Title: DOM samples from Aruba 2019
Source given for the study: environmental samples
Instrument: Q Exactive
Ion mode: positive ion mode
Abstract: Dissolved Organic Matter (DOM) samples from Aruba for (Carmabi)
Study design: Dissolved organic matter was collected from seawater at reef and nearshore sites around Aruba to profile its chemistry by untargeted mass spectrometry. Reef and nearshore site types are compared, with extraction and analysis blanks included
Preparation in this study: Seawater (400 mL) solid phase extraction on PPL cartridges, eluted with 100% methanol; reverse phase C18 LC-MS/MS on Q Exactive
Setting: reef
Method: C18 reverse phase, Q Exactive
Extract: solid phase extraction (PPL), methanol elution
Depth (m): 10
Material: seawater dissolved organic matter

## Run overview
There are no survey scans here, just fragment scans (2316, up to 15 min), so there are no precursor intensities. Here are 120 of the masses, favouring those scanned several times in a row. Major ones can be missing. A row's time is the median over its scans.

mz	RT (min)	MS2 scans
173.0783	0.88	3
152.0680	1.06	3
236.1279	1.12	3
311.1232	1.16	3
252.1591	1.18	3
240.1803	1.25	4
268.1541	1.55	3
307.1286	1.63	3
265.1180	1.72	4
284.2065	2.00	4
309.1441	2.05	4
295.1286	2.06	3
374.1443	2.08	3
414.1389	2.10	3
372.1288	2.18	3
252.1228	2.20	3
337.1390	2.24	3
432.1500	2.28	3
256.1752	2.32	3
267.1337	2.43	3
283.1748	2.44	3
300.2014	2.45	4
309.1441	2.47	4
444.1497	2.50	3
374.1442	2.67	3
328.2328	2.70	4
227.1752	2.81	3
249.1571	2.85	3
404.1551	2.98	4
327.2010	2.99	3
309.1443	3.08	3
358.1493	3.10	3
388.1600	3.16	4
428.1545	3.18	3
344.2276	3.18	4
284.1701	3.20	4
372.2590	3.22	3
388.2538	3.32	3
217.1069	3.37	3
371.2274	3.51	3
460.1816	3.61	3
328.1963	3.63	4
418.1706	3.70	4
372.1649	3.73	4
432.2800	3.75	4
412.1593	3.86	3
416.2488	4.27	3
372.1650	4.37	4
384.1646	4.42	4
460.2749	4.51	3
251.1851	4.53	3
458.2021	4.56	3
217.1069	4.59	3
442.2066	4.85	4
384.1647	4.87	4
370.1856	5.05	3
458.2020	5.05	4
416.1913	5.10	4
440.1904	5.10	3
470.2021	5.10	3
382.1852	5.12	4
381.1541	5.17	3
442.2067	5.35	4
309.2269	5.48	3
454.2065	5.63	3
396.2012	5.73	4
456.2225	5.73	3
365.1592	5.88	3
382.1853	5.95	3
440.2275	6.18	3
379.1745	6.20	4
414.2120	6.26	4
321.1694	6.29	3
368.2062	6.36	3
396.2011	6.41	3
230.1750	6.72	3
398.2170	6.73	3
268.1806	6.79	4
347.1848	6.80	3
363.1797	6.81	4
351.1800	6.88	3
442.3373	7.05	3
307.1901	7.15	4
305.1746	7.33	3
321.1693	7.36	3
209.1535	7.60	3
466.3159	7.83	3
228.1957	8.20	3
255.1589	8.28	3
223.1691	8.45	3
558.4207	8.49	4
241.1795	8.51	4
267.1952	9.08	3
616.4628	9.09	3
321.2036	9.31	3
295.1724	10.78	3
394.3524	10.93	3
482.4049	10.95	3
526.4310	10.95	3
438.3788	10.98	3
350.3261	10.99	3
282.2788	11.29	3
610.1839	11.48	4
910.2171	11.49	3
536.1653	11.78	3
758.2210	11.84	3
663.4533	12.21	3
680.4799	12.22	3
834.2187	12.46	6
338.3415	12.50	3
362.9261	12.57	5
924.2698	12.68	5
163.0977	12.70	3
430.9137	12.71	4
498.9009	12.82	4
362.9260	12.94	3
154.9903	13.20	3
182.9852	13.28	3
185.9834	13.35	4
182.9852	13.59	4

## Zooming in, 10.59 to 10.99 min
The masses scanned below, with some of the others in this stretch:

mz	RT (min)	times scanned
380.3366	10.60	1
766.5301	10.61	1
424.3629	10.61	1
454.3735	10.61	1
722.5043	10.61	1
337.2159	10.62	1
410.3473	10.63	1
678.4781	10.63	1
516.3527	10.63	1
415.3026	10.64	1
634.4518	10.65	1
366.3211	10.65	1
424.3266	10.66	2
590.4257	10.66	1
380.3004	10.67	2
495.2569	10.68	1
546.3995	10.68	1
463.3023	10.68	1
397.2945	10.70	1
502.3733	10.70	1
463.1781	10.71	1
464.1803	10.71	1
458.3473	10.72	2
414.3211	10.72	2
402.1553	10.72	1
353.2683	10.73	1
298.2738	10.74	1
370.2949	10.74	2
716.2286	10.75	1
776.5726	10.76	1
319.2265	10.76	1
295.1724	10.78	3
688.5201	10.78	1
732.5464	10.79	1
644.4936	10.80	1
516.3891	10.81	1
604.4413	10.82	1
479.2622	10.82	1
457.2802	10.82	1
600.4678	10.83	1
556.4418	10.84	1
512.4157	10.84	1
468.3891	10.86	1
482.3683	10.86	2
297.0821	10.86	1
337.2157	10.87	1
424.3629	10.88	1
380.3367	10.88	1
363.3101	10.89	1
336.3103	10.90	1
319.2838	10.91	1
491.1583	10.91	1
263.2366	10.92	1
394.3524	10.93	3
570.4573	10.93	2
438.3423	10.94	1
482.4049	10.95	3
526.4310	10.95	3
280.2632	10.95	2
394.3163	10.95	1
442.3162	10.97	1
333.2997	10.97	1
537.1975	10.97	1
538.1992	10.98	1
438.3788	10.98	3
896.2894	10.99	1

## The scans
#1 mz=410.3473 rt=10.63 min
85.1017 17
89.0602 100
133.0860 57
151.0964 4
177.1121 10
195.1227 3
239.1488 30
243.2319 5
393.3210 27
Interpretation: [M+NH4]+ of C21H44O6; a weak lead is 2-[2-[2-[2-(2-undecoxyethoxy)ethoxy]ethoxy]ethoxy]ethanol, CCCCCCCCCCCOCCOCCOCCOCCOCCO or something close to it. (p = 0.66). Likely class: Organooxygen compounds.
Peak formulas, by exact mass: 393.3210: C21H45O6+ (NH3 lost) | 239.1488: C10H23O6+ | 151.0964: C6H15O4+ | 85.1017: C6H13+

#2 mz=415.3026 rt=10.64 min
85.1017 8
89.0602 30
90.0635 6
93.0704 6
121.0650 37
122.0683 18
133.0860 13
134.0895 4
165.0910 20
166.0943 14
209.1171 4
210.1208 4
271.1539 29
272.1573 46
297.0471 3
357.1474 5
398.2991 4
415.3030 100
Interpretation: Elutes with scan 1, and the two masses fit one molecule, C21H44O6, as [M+NH4]+ there and [M+Na]+ here. The ion is then C21H44NaO6+.

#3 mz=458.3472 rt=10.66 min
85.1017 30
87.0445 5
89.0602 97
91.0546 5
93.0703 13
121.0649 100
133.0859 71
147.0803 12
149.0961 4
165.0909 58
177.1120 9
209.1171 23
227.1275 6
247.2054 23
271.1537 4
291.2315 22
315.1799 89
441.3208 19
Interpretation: Likely formula C25H44O6 ([M+NH4]+, ion C25H48NO6+). (p = 1.00). Likely class: Benzene and substituted derivatives.
Peak formulas, by exact mass: 441.3208: C25H45O6+ (NH3 lost) | 315.1799: C16H27O6+ | 271.1537: C14H23O5+ | 247.2054: C17H27O+ | 227.1275: C12H19O4+ | 209.1171: C12H17O3+ | 165.0909: C10H13O2+ | 147.0803: C10H11O+ | 121.0649: C8H9O+ | 93.0703: C7H9+ | 91.0546: C7H7+ | 87.0445: C4H7O2+ | 85.1017: C6H13+
Ranked candidates for C25H44O6 [M+NH4]+: CCCCCCC(C)(C)c1ccc(OCCOCCOCCOCCOCCO)cc1 (0.28) | CCCCCCCCCc1ccc(OCCOCCOCCOCCOCCO)cc1 (0.14) | not listed (0.58)

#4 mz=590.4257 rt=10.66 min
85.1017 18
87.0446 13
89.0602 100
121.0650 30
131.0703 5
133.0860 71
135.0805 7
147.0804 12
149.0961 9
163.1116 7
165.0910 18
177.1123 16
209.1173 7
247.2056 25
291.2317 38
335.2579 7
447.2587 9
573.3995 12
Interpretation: [M+NH4]+ of C31H56O9; a weak lead is CCCCCCCCCc1ccc(OCCOCCOCCOCCOCCOCCOCCOCCO)cc1 or something close to it. (p = 0.52). Likely class: Phenol ethers.
Peak formulas, by exact mass: 573.3995: C31H57O9+ (NH3 lost) | 447.2587: C22H39O9+ | 291.2317: C19H31O2+ | 247.2056: C17H27O+ | 209.1173: C12H17O3+ | 165.0910: C10H13O2+ | 163.1116: C11H15O+ | 149.0961: C10H13O+ | 147.0804: C10H11O+ | 135.0805: C9H11O+ | 131.0703: C6H11O3+ | 121.0650: C8H9O+ | 87.0446: C4H7O2+ | 85.1017: C6H13+
Ranked candidates for C31H56O9 [M+NH4]+: CCCCCCCCCc1ccc(OCCOCCOCCOCCOCCOCCOCCOCCO)cc1 (0.30) | CCCCCCC(C)(C)c1ccc(OCCOCCOCCOCCOCCOCCOCCOCCO)cc1 (0.20) | not listed (0.50)

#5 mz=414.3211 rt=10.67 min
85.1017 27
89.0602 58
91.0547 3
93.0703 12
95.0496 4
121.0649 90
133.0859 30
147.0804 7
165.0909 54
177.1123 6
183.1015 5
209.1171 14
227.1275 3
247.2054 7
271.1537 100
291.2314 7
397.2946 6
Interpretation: Likely formula C23H40O5 ([M+NH4]+, ion C23H44NO5+). (p = 1.00).
Peak formulas, by exact mass: 397.2946: C23H41O5+ (NH3 lost) | 271.1537: C14H23O5+ | 209.1171: C12H17O3+ | 183.1015: C10H15O3+ | 165.0909: C10H13O2+ | 147.0804: C10H11O+ | 121.0649: C8H9O+ | 95.0496: C6H7O+ | 93.0703: C7H9+ | 85.1017: C6H13+

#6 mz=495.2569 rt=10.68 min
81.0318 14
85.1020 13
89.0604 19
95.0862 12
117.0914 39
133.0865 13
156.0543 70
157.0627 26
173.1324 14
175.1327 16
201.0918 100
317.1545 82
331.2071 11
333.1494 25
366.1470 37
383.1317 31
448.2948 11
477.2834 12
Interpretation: By mass alone: 173.1324 C13H17+, 133.0865 C6H13O3+, 117.0914 C6H13O2+. Formula: undetermined. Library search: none.

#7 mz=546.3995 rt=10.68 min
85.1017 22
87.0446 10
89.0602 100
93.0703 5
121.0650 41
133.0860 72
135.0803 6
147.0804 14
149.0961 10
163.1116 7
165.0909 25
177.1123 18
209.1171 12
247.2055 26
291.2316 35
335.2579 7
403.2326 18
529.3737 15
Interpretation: [M+NH4]+ of C29H52O8; a weak lead is CCCCCCCCCc1ccc(OCCOCCOCCOCCOCCOCCOCCO)cc1 or something close to it. (p = 0.52). Likely class: Benzene and substituted derivatives.
Peak formulas, by exact mass: 529.3737: C29H53O8+ (NH3 lost) | 403.2326: C20H35O8+ | 291.2316: C19H31O2+ | 247.2055: C17H27O+ | 209.1171: C12H17O3+ | 165.0909: C10H13O2+ | 163.1116: C11H15O+ | 149.0961: C10H13O+ | 147.0804: C10H11O+ | 135.0803: C9H11O+ | 121.0650: C8H9O+ | 93.0703: C7H9+ | 87.0446: C4H7O2+ | 85.1017: C6H13+
Ranked candidates for C29H52O8 [M+NH4]+: CCCCCCCCCc1ccc(OCCOCCOCCOCCOCCOCCOCCO)cc1 (0.22) | CCCCCCC(C)(C)c1ccc(OCCOCCOCCOCCOCCOCCOCCO)cc1 (0.18) | not listed (0.60)

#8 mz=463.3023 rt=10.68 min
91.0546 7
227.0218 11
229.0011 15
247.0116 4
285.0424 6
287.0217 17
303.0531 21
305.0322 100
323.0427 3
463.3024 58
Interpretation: Comes out with scan 3, and together they fit one molecule, C25H44O6, as [M+NH4]+ there and [M+Na]+ here. That would make the ion C25H44NaO6+.

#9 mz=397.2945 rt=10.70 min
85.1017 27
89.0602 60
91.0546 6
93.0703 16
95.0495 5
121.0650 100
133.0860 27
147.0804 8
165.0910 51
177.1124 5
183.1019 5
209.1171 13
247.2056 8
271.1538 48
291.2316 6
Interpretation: Elutes with scan 5, and together they fit one molecule, C23H40O5, as [M+NH4]+ there and [M+H]+ here. That would make the ion C23H41O5+.
Peak formulas, by exact mass: 291.2316: C19H31O2+ | 271.1538: C14H23O5+ | 247.2056: C17H27O+ | 209.1171: C12H17O3+ | 183.1019: C10H15O3+ | 165.0910: C10H13O2+ | 147.0804: C10H11O+ | 121.0650: C8H9O+ | 95.0495: C6H7O+ | 93.0703: C7H9+ | 91.0546: C7H7+ | 85.1017: C6H13+
Ranked candidates for C23H40O5 [M+H]+: CCCCCCC(C)(C)c1ccc(OCCOCCOCCOCCO)cc1 (0.25) | nonoxynol 4, CCCCCCCCCc1ccc(OCCOCCOCCOCCO)cc1 (0.19) | not listed (0.56)

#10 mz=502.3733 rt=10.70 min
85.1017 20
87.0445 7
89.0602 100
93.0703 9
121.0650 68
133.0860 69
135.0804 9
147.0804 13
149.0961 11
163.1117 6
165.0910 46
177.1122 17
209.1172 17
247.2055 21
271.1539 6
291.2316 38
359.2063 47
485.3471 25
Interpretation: Likely formula C27H48O7 ([M+NH4]+, ion C27H52NO7+). (p = 1.00). Likely class: Benzene and substituted derivatives.
Peak formulas, by exact mass: 485.3471: C27H49O7+ (NH3 lost) | 359.2063: C18H31O7+ | 271.1539: C14H23O5+ | 247.2055: C17H27O+ | 209.1172: C12H17O3+ | 165.0910: C10H13O2+ | 163.1117: C11H15O+ | 149.0961: C10H13O+ | 147.0804: C10H11O+ | 135.0804: C9H11O+ | 121.0650: C8H9O+ | 93.0703: C7H9+ | 87.0445: C4H7O2+ | 85.1017: C6H13+
Ranked candidates for C27H48O7 [M+NH4]+: CCCCCCC(C)(C)c1ccc(OCCOCCOCCOCCOCCOCCO)cc1 (0.21) | CCCCCCCCCc1ccc(OCCOCCOCCOCCOCCOCCO)cc1 (0.14) | not listed (0.65)

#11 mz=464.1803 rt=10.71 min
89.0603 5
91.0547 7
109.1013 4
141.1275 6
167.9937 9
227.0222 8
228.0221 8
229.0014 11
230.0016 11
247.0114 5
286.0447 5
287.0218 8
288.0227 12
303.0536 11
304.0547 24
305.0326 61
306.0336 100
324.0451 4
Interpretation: By mass alone: 141.1275 C9H17O+, 91.0547 C7H7+. Formula: undetermined. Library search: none.

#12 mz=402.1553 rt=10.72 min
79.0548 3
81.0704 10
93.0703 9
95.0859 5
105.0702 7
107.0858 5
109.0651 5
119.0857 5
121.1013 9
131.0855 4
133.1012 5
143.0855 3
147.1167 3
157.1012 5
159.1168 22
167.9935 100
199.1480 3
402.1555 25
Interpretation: By mass alone: 159.1168 C12H15+, 157.1012 C12H13+, 133.1012 C10H13+, 121.1013 C9H13+, 107.0858 C8H11+, 105.0702 C8H9+, 93.0703 C7H9+. Formula: undetermined. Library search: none.

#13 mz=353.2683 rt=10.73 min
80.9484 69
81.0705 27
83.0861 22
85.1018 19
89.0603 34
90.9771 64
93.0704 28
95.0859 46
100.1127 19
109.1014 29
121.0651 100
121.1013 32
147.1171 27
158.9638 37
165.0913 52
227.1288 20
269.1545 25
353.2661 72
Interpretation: By mass alone: 165.0913 C10H13O2+, 147.1171 C11H15+, 121.1013 C9H13+, 121.0651 C8H9O+, 109.1014 C8H13+, 95.0859 C7H11+, 93.0704 C7H9+. Formula: undetermined. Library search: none.

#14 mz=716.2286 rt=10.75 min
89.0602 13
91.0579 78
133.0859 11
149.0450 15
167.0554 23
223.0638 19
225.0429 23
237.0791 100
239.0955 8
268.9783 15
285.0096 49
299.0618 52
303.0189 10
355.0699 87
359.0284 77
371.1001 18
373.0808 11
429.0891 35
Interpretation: Likely siloxane background ion. (p = 0.95)

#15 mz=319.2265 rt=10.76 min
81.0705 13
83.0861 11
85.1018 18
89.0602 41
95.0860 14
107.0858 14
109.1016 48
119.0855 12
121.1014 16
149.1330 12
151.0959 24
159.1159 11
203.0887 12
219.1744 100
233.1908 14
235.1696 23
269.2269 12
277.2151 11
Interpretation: Likely formula C20H30O3 ([M+H]+, ion C20H31O3+). (p = 0.80).
Peak formulas, by exact mass: 235.1696: C15H23O2+ (C5H8O lost) | 233.1908: C16H25O+ (C4H6O2 lost) | 219.1744: C15H23O+ | 149.1330: C11H17+ | 121.1014: C9H13+ | 119.0855: C9H11+ | 109.1016: C8H13+ | 107.0858: C8H11+ | 95.0860: C7H11+ | 85.1018: C6H13+ | 83.0861: C6H11+ | 81.0705: C6H9+

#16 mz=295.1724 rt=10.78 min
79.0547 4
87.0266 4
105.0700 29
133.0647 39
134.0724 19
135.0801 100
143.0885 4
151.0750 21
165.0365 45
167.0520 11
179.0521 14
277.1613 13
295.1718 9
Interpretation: Best ion formula, uncertain: C17H27O2S+. (p = 0.79).
Peak formulas, by exact mass: 295.1718: C17H27O2S+ (precursor) | 277.1613: C17H25OS+ (H2O lost) | 179.0521: C10H11OS+ | 167.0520: C9H11OS+ | 165.0365: C9H9OS+ | 151.0750: C9H11O2+ | 135.0801: C9H11O+ | 134.0724: C9H10O+• | 133.0647: C9H9O+ | 105.0700: C8H9+ | 87.0266: C4H7S+ | 79.0547: C6H7+

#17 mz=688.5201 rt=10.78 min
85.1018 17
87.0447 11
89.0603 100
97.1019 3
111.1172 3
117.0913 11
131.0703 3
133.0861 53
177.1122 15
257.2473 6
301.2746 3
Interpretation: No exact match. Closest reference: Polidocanol, CCCCCCCCCCCCOCCOCCOCCOCCOCCOCCOCCOCCOCCO ([M+NH4]+ 600.4681), shifted by +88.0524 (+C4H8O2). So [M+NH4]+ of C34H70O12. The formula is firmer than the structure.
Peak formulas, by exact mass: 301.2746: C18H37O3+ | 257.2473: C16H33O2+ | 177.1122: C8H17O4+ | 133.0861: C6H13O3+ | 131.0703: C6H11O3+ | 117.0913: C6H13O2+ | 111.1172: C8H15+ | 97.1019: C7H13+ | 89.0603: C4H9O2+ | 87.0447: C4H7O2+ | 85.1018: C6H13+

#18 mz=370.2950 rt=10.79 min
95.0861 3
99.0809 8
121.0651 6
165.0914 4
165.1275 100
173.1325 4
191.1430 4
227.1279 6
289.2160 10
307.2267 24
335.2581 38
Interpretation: The ion is C21H40NO4+. (p = 1.00).
Peak formulas, by exact mass: 335.2581: C21H35O3+ (H2O + NH3 lost) | 307.2267: C19H31O3+ | 289.2160: C19H29O2+ | 227.1279: C12H19O4+ | 191.1430: C13H19O+ | 173.1325: C13H17+ | 165.1275: C11H17O+ | 121.0651: C8H9O+ | 99.0809: C6H11O+

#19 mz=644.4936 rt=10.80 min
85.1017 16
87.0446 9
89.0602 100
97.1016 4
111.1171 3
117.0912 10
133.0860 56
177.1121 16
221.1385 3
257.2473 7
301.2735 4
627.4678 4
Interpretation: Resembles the [M+NH4]+ spectrum of Polidocanol (CCCCCCCCCCCCOCCOCCOCCOCCOCCOCCOCCOCCOCCO, m/z 600.4681); the precursor differs by +C2H4O. Formula C32H66O11, [M+NH4]+. The scaffold is a hypothesis.
Peak formulas, by exact mass: 627.4678: C32H67O11+ (NH3 lost) | 301.2735: C18H37O3+ | 257.2473: C16H33O2+ | 221.1385: C10H21O5+ | 177.1121: C8H17O4+ | 133.0860: C6H13O3+ | 117.0912: C6H13O2+ | 111.1171: C8H15+ | 97.1016: C7H13+ | 89.0602: C4H9O2+ | 87.0446: C4H7O2+ | 85.1017: C6H13+

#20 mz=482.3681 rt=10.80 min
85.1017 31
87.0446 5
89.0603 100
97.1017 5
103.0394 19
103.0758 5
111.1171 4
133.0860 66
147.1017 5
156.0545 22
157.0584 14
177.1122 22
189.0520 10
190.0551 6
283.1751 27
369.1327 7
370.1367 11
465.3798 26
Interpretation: Likely formula C24H48O8 ([M+NH4]+, ion C24H52NO8+). (p = 0.80).
Peak formulas, by exact mass: 283.1751: C12H27O7+ | 177.1122: C8H17O4+ | 147.1017: C7H15O3+ | 133.0860: C6H13O3+ | 111.1171: C8H15+ | 103.0758: C5H11O2+ | 103.0394: C4H7O3+ | 97.1017: C7H13+ | 89.0603: C4H9O2+ | 87.0446: C4H7O2+ | 85.1017: C6H13+
Ranked candidates for C24H48O8 [M+NH4]+: 3,6,9,12,15,18-Hexaoxatriacontanoic acid, CCCCCCCCCCCCOCCOCCOCCOCCOCCOCC(=O)O (0.24) | not listed (0.76)

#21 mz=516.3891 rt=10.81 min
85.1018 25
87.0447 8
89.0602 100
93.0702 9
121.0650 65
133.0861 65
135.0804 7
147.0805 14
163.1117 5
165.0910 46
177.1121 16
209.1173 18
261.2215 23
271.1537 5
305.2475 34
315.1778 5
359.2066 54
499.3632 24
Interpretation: [M+NH4]+ of C28H50O7; a weak lead is CCCCCCCCCCc1ccc(OCCOCCOCCOCCOCCOCCO)cc1 or something close to it. (p = 0.52). Likely class: Benzene and substituted derivatives.
Peak formulas, by exact mass: 499.3632: C28H51O7+ (NH3 lost) | 359.2066: C18H31O7+ | 271.1537: C14H23O5+ | 261.2215: C18H29O+ | 209.1173: C12H17O3+ | 165.0910: C10H13O2+ | 163.1117: C11H15O+ | 147.0805: C10H11O+ | 135.0804: C9H11O+ | 121.0650: C8H9O+ | 93.0702: C7H9+ | 87.0447: C4H7O2+ | 85.1018: C6H13+
Ranked candidates for C28H50O7 [M+NH4]+: CCCCCCCCCCc1ccc(OCCOCCOCCOCCOCCOCCO)cc1 (0.30) | CCCCCCCC(C)(C)c1ccc(OCCOCCOCCOCCOCCOCCO)cc1 (in silico) (0.03) | not listed (0.67)

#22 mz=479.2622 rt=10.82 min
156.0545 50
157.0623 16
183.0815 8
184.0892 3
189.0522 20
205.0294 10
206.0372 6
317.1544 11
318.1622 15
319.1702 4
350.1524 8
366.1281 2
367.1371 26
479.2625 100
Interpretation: Best ion formula, uncertain: C25H44NaO3S2+. (p = 0.65).
Peak formulas, by exact mass: 479.2625: C25H44NaO3S2+ (precursor) | 367.1371: C17H28NaO3S2+ | 319.1702: C17H28NaO2S+ | 318.1622: C17H27NaO2S+• | 317.1544: C17H26NaO2S+ | 189.0522: C9H10NaO3+ | 157.0623: C9H10NaO+

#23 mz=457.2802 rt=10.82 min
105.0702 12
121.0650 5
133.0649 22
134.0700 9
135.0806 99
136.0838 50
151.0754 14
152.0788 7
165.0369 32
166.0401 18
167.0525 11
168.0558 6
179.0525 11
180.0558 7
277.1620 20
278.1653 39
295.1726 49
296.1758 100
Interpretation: Likely formula C25H44O3S2 ([M+H]+, ion C25H45O3S2+). (p = 0.79).
Peak formulas, by exact mass: 295.1726: C17H27O2S+ | 277.1620: C17H25OS+ | 179.0525: C10H11OS+ | 167.0525: C9H11OS+ | 165.0369: C9H9OS+ | 151.0754: C9H11O2+ | 135.0806: C9H11O+ | 133.0649: C9H9O+ | 121.0650: C8H9O+ | 105.0702: C8H9+

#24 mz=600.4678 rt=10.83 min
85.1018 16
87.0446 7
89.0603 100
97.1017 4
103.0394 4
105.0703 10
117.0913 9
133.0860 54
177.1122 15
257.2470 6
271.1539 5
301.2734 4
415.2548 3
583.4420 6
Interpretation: Likely formula C30H62O10 ([M+NH4]+, ion C30H66NO10+). (p = 0.96). Likely class: Organooxygen compounds.
Peak formulas, by exact mass: 583.4420: C30H63O10+ (NH3 lost) | 301.2734: C18H37O3+ | 271.1539: C14H23O5+ | 257.2470: C16H33O2+ | 177.1122: C8H17O4+ | 133.0860: C6H13O3+ | 117.0913: C6H13O2+ | 105.0703: C8H9+ | 103.0394: C4H7O3+ | 97.1017: C7H13+ | 89.0603: C4H9O2+ | 87.0446: C4H7O2+ | 85.1018: C6H13+
Ranked candidates for C30H62O10 [M+NH4]+: CCCCCCCCCCOCC(C)OCC(C)OCCOCCOCCOCCOCCOCCOCCO (0.51) | Polidocanol, CCCCCCCCCCCCOCCOCCOCCOCCOCCOCCOCCOCCOCCO (0.03) | not listed (0.46)

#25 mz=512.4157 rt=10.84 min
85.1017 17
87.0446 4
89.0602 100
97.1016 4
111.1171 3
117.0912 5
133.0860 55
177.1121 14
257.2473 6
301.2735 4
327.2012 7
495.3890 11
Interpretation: [M+NH4]+ of C26H54O8; a weak lead is Dodecylheptaglycol, CCCCCCCCCCCCOCCOCCOCCOCCOCCOCCOCCO or something close to it. (p = 0.54). Likely class: Organooxygen compounds.
Peak formulas, by exact mass: 495.3890: C26H55O8+ (NH3 lost) | 327.2012: C14H31O8+ | 257.2473: C16H33O2+ | 177.1121: C8H17O4+ | 133.0860: C6H13O3+ | 117.0912: C6H13O2+ | 97.1016: C7H13+ | 89.0602: C4H9O2+ | 85.1017: C6H13+

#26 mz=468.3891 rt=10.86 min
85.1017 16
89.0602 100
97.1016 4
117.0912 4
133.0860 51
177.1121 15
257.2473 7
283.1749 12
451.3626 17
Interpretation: Likely formula C24H50O7 ([M+NH4]+, ion C24H54NO7+). (p = 0.82). Likely class: Organooxygen compounds.
Peak formulas, by exact mass: 451.3626: C24H51O7+ (NH3 lost) | 283.1749: C12H27O7+ | 257.2473: C16H33O2+ | 85.1017: C6H13+
Ranked candidates for C24H50O7 [M+NH4]+: Hexaethylene glycol monododecyl ether, CCCCCCCCCCCCOCCOCCOCCOCCOCCOCCO (0.32) | CCCCCCCCCCC(C)OCCOCCOCCOCCOCCOCCO (in silico) (0.05) | not listed (0.63)

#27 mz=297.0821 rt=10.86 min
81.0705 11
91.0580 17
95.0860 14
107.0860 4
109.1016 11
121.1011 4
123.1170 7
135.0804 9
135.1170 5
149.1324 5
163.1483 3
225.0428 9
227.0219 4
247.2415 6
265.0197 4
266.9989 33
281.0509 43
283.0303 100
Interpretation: Probably not a sample metabolite as such: iron adduct ion, FeC10H25O4S+. (p = 0.68)

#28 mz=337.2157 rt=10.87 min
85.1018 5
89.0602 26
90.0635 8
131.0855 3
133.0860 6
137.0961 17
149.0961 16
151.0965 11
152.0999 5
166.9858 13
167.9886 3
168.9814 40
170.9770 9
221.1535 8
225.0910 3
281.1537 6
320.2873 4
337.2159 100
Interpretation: Neutral losses: C4H8 to 281.1537. By mass alone: 151.0965 C6H15O4+, 149.0961 C10H13O+, 137.0961 C9H13O+, 133.0860 C6H13O3+, 131.0855 C10H11+, 89.0602 C4H9O2+. Often a marker: 89.0602 (polyethylene glycol unit); isomers are possible. Formula: undetermined. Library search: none.

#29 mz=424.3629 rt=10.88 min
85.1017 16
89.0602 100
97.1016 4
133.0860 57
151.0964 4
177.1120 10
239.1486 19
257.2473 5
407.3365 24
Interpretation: [M+NH4]+ of C22H46O6; a weak lead is Laureth-5, CCCCCCCCCCCCOCCOCCOCCOCCOCCO or something close to it. (p = 0.58). Likely class: Organooxygen compounds.
Peak formulas, by exact mass: 407.3365: C22H47O6+ (NH3 lost) | 239.1486: C10H23O6+ | 151.0964: C6H15O4+ | 85.1017: C6H13+

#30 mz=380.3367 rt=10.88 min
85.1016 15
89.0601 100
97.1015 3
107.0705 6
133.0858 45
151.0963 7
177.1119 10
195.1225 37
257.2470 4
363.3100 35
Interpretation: Likely 3,6,9,12-Tetraoxatetracosan-1-ol, CCCCCCCCCCCCOCCOCCOCCOCCO or a close isomer (C20H42O5, [M+NH4]+). (p = 0.83). Likely class: Organooxygen compounds.
Peak formulas, by exact mass: 363.3100: C20H43O5+ (NH3 lost) | 195.1225: C8H19O5+ | 151.0963: C6H15O4+ | 107.0705: C4H11O3+ | 85.1016: C6H13+

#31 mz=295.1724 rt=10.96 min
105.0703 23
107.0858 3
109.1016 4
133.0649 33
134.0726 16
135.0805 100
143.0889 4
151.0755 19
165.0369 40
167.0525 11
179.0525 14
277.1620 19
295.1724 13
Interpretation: Best ion formula, uncertain: C17H27O2S+. (p = 0.79).
Peak formulas, by exact mass: 295.1724: C17H27O2S+ (precursor) | 277.1620: C17H25OS+ (H2O lost) | 179.0525: C10H11OS+ | 167.0525: C9H11OS+ | 165.0369: C9H9OS+ | 151.0755: C9H11O2+ | 135.0805: C9H11O+ | 134.0726: C9H10O+• | 133.0649: C9H9O+ | 109.1016: C8H13+ | 105.0703: C8H9+

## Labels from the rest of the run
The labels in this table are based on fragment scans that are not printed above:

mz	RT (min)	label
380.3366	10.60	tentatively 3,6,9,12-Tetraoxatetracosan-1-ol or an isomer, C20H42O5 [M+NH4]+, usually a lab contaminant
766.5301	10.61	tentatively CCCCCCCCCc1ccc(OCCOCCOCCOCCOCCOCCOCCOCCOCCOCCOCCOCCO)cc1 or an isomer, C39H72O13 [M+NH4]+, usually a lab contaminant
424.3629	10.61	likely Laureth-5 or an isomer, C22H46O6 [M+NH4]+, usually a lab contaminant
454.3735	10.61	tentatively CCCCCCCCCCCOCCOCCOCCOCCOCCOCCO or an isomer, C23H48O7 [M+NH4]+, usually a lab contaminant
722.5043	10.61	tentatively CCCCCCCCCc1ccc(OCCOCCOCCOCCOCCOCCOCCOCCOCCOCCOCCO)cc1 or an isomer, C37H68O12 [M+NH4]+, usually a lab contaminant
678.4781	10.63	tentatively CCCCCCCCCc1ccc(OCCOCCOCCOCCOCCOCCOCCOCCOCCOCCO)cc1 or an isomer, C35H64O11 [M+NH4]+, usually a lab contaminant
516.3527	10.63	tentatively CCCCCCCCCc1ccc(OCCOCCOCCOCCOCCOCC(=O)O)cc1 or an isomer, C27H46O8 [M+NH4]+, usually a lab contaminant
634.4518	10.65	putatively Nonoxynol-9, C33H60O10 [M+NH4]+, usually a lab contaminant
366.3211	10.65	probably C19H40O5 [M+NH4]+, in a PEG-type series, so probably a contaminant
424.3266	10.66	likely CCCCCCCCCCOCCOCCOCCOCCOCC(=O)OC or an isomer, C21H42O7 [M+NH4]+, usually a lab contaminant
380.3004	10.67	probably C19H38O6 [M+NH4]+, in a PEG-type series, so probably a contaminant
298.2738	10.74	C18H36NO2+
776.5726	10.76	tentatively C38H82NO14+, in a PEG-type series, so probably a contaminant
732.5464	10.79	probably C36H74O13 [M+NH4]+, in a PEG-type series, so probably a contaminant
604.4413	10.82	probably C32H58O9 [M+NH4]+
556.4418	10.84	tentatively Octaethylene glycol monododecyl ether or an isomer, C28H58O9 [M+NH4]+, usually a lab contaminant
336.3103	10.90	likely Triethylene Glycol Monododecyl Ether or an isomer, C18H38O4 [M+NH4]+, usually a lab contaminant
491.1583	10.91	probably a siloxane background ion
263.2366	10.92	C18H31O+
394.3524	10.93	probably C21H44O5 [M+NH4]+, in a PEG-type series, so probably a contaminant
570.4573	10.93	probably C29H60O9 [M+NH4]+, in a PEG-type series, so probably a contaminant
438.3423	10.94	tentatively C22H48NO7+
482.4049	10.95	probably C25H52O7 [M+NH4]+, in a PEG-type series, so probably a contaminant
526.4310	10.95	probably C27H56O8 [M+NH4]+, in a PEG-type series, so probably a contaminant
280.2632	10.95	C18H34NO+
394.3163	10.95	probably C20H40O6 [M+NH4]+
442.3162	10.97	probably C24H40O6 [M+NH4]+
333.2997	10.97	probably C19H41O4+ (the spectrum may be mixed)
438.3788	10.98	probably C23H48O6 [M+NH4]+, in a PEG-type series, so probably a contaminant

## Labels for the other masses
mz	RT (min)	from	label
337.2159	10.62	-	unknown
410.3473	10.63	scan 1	tentatively 2-[2-[2-[2-(2-undecoxyethoxy)ethoxy]ethoxy]ethoxy]ethanol or an isomer, C21H44O6 [M+NH4]+, usually a lab contaminant
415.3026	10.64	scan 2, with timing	probably [M+Na]+ of the molecule that gives 410.3473 (C21H44O6), usually a lab contaminant
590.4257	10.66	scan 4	tentatively CCCCCCCCCc1ccc(OCCOCCOCCOCCOCCOCCOCCOCCO)cc1 or an isomer, C31H56O9 [M+NH4]+, usually a lab contaminant
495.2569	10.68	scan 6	unknown
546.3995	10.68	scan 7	tentatively CCCCCCCCCc1ccc(OCCOCCOCCOCCOCCOCCOCCO)cc1 or an isomer, C29H52O8 [M+NH4]+, usually a lab contaminant
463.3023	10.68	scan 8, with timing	probably [M+Na]+ of the molecule that gives 458.3473 (C25H44O6), in a PEG-type series, so probably a contaminant
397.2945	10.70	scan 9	probably C23H40O5 [M+H]+
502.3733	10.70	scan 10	probably C27H48O7 [M+NH4]+, in a PEG-type series, so probably a contaminant
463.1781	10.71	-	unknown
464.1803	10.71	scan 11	unknown
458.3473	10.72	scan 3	probably C25H44O6 [M+NH4]+, in a PEG-type series, so probably a contaminant
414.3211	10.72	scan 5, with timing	probably [M+NH4]+ of the molecule that gives 397.2945 (C23H40O5)
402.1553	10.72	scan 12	unknown
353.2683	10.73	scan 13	unknown
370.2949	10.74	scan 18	C21H40NO4+, in a PEG-type series, so probably a contaminant
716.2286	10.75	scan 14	probably a siloxane background ion
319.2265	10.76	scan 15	probably C20H30O3 [M+H]+
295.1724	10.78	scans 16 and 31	tentatively C17H27O2S+
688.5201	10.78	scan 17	probably C34H70O12 [M+NH4]+, in a PEG-type series, so probably a contaminant
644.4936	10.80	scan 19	probably C32H66O11 [M+NH4]+, in a PEG-type series, so probably a contaminant
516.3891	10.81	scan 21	tentatively CCCCCCCCCCc1ccc(OCCOCCOCCOCCOCCOCCO)cc1 or an isomer, C28H50O7 [M+NH4]+, usually a lab contaminant
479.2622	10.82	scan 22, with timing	probably [M+Na]+ of the molecule that gives 457.2802 (C25H44O3S2)
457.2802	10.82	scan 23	probably C25H44O3S2 [M+H]+
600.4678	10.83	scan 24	probably C30H62O10 [M+NH4]+, in a PEG-type series, so probably a contaminant
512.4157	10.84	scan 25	tentatively Dodecylheptaglycol or an isomer, C26H54O8 [M+NH4]+, usually a lab contaminant
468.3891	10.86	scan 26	probably C24H50O7 [M+NH4]+, in a PEG-type series, so probably a contaminant
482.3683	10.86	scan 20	probably C24H48O8 [M+NH4]+
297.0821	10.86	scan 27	probably an iron adduct ion
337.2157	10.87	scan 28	unknown
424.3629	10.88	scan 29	tentatively Laureth-5 or an isomer, C22H46O6 [M+NH4]+, usually a lab contaminant
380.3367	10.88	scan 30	likely 3,6,9,12-Tetraoxatetracosan-1-ol or an isomer, C20H42O5 [M+NH4]+, usually a lab contaminant
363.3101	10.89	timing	probably [M+H]+ of the molecule that gives 380.3367 (likely 3,6,9,12-Tetraoxatetracosan-1-ol or an isomer), usually a lab contaminant
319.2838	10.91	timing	probably [M+H]+ of the molecule that gives 336.3103 (likely Triethylene Glycol Monododecyl Ether or an isomer), usually a lab contaminant
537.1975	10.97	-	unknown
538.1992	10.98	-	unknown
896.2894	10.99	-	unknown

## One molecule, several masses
- At 10.63 min, 2 masses probably come from one molecule, tentatively 2-[2-[2-[2-(2-undecoxyethoxy)ethoxy]ethoxy]ethoxy]ethanol or an isomer (C21H44O6), usually a lab contaminant: 410.3473 [M+NH4]+ and 415.3026 [M+Na]+.
- At 10.70 min, 2 masses probably come from one molecule, C23H40O5: 397.2945 [M+H]+ and 414.3211 [M+NH4]+.
- At 10.72 min, 2 masses probably come from one molecule, C25H44O6, in a PEG-type series, so probably a contaminant: 458.3473 [M+NH4]+ and 463.3023 [M+Na]+.
- At 10.82 min, 2 masses probably come from one molecule, C25H44O3S2: 457.2802 [M+H]+ and 479.2622 [M+Na]+.
- At 10.88 min, 2 masses probably come from one molecule, likely 3,6,9,12-Tetraoxatetracosan-1-ol or an isomer (C20H42O5), usually a lab contaminant: 380.3367 [M+NH4]+ and 363.3101 [M+H]+.
- At 10.90 min, 2 masses probably come from one molecule, likely Triethylene Glycol Monododecyl Ether or an isomer (C18H38O4), usually a lab contaminant: 336.3103 [M+NH4]+ and 319.2838 [M+H]+.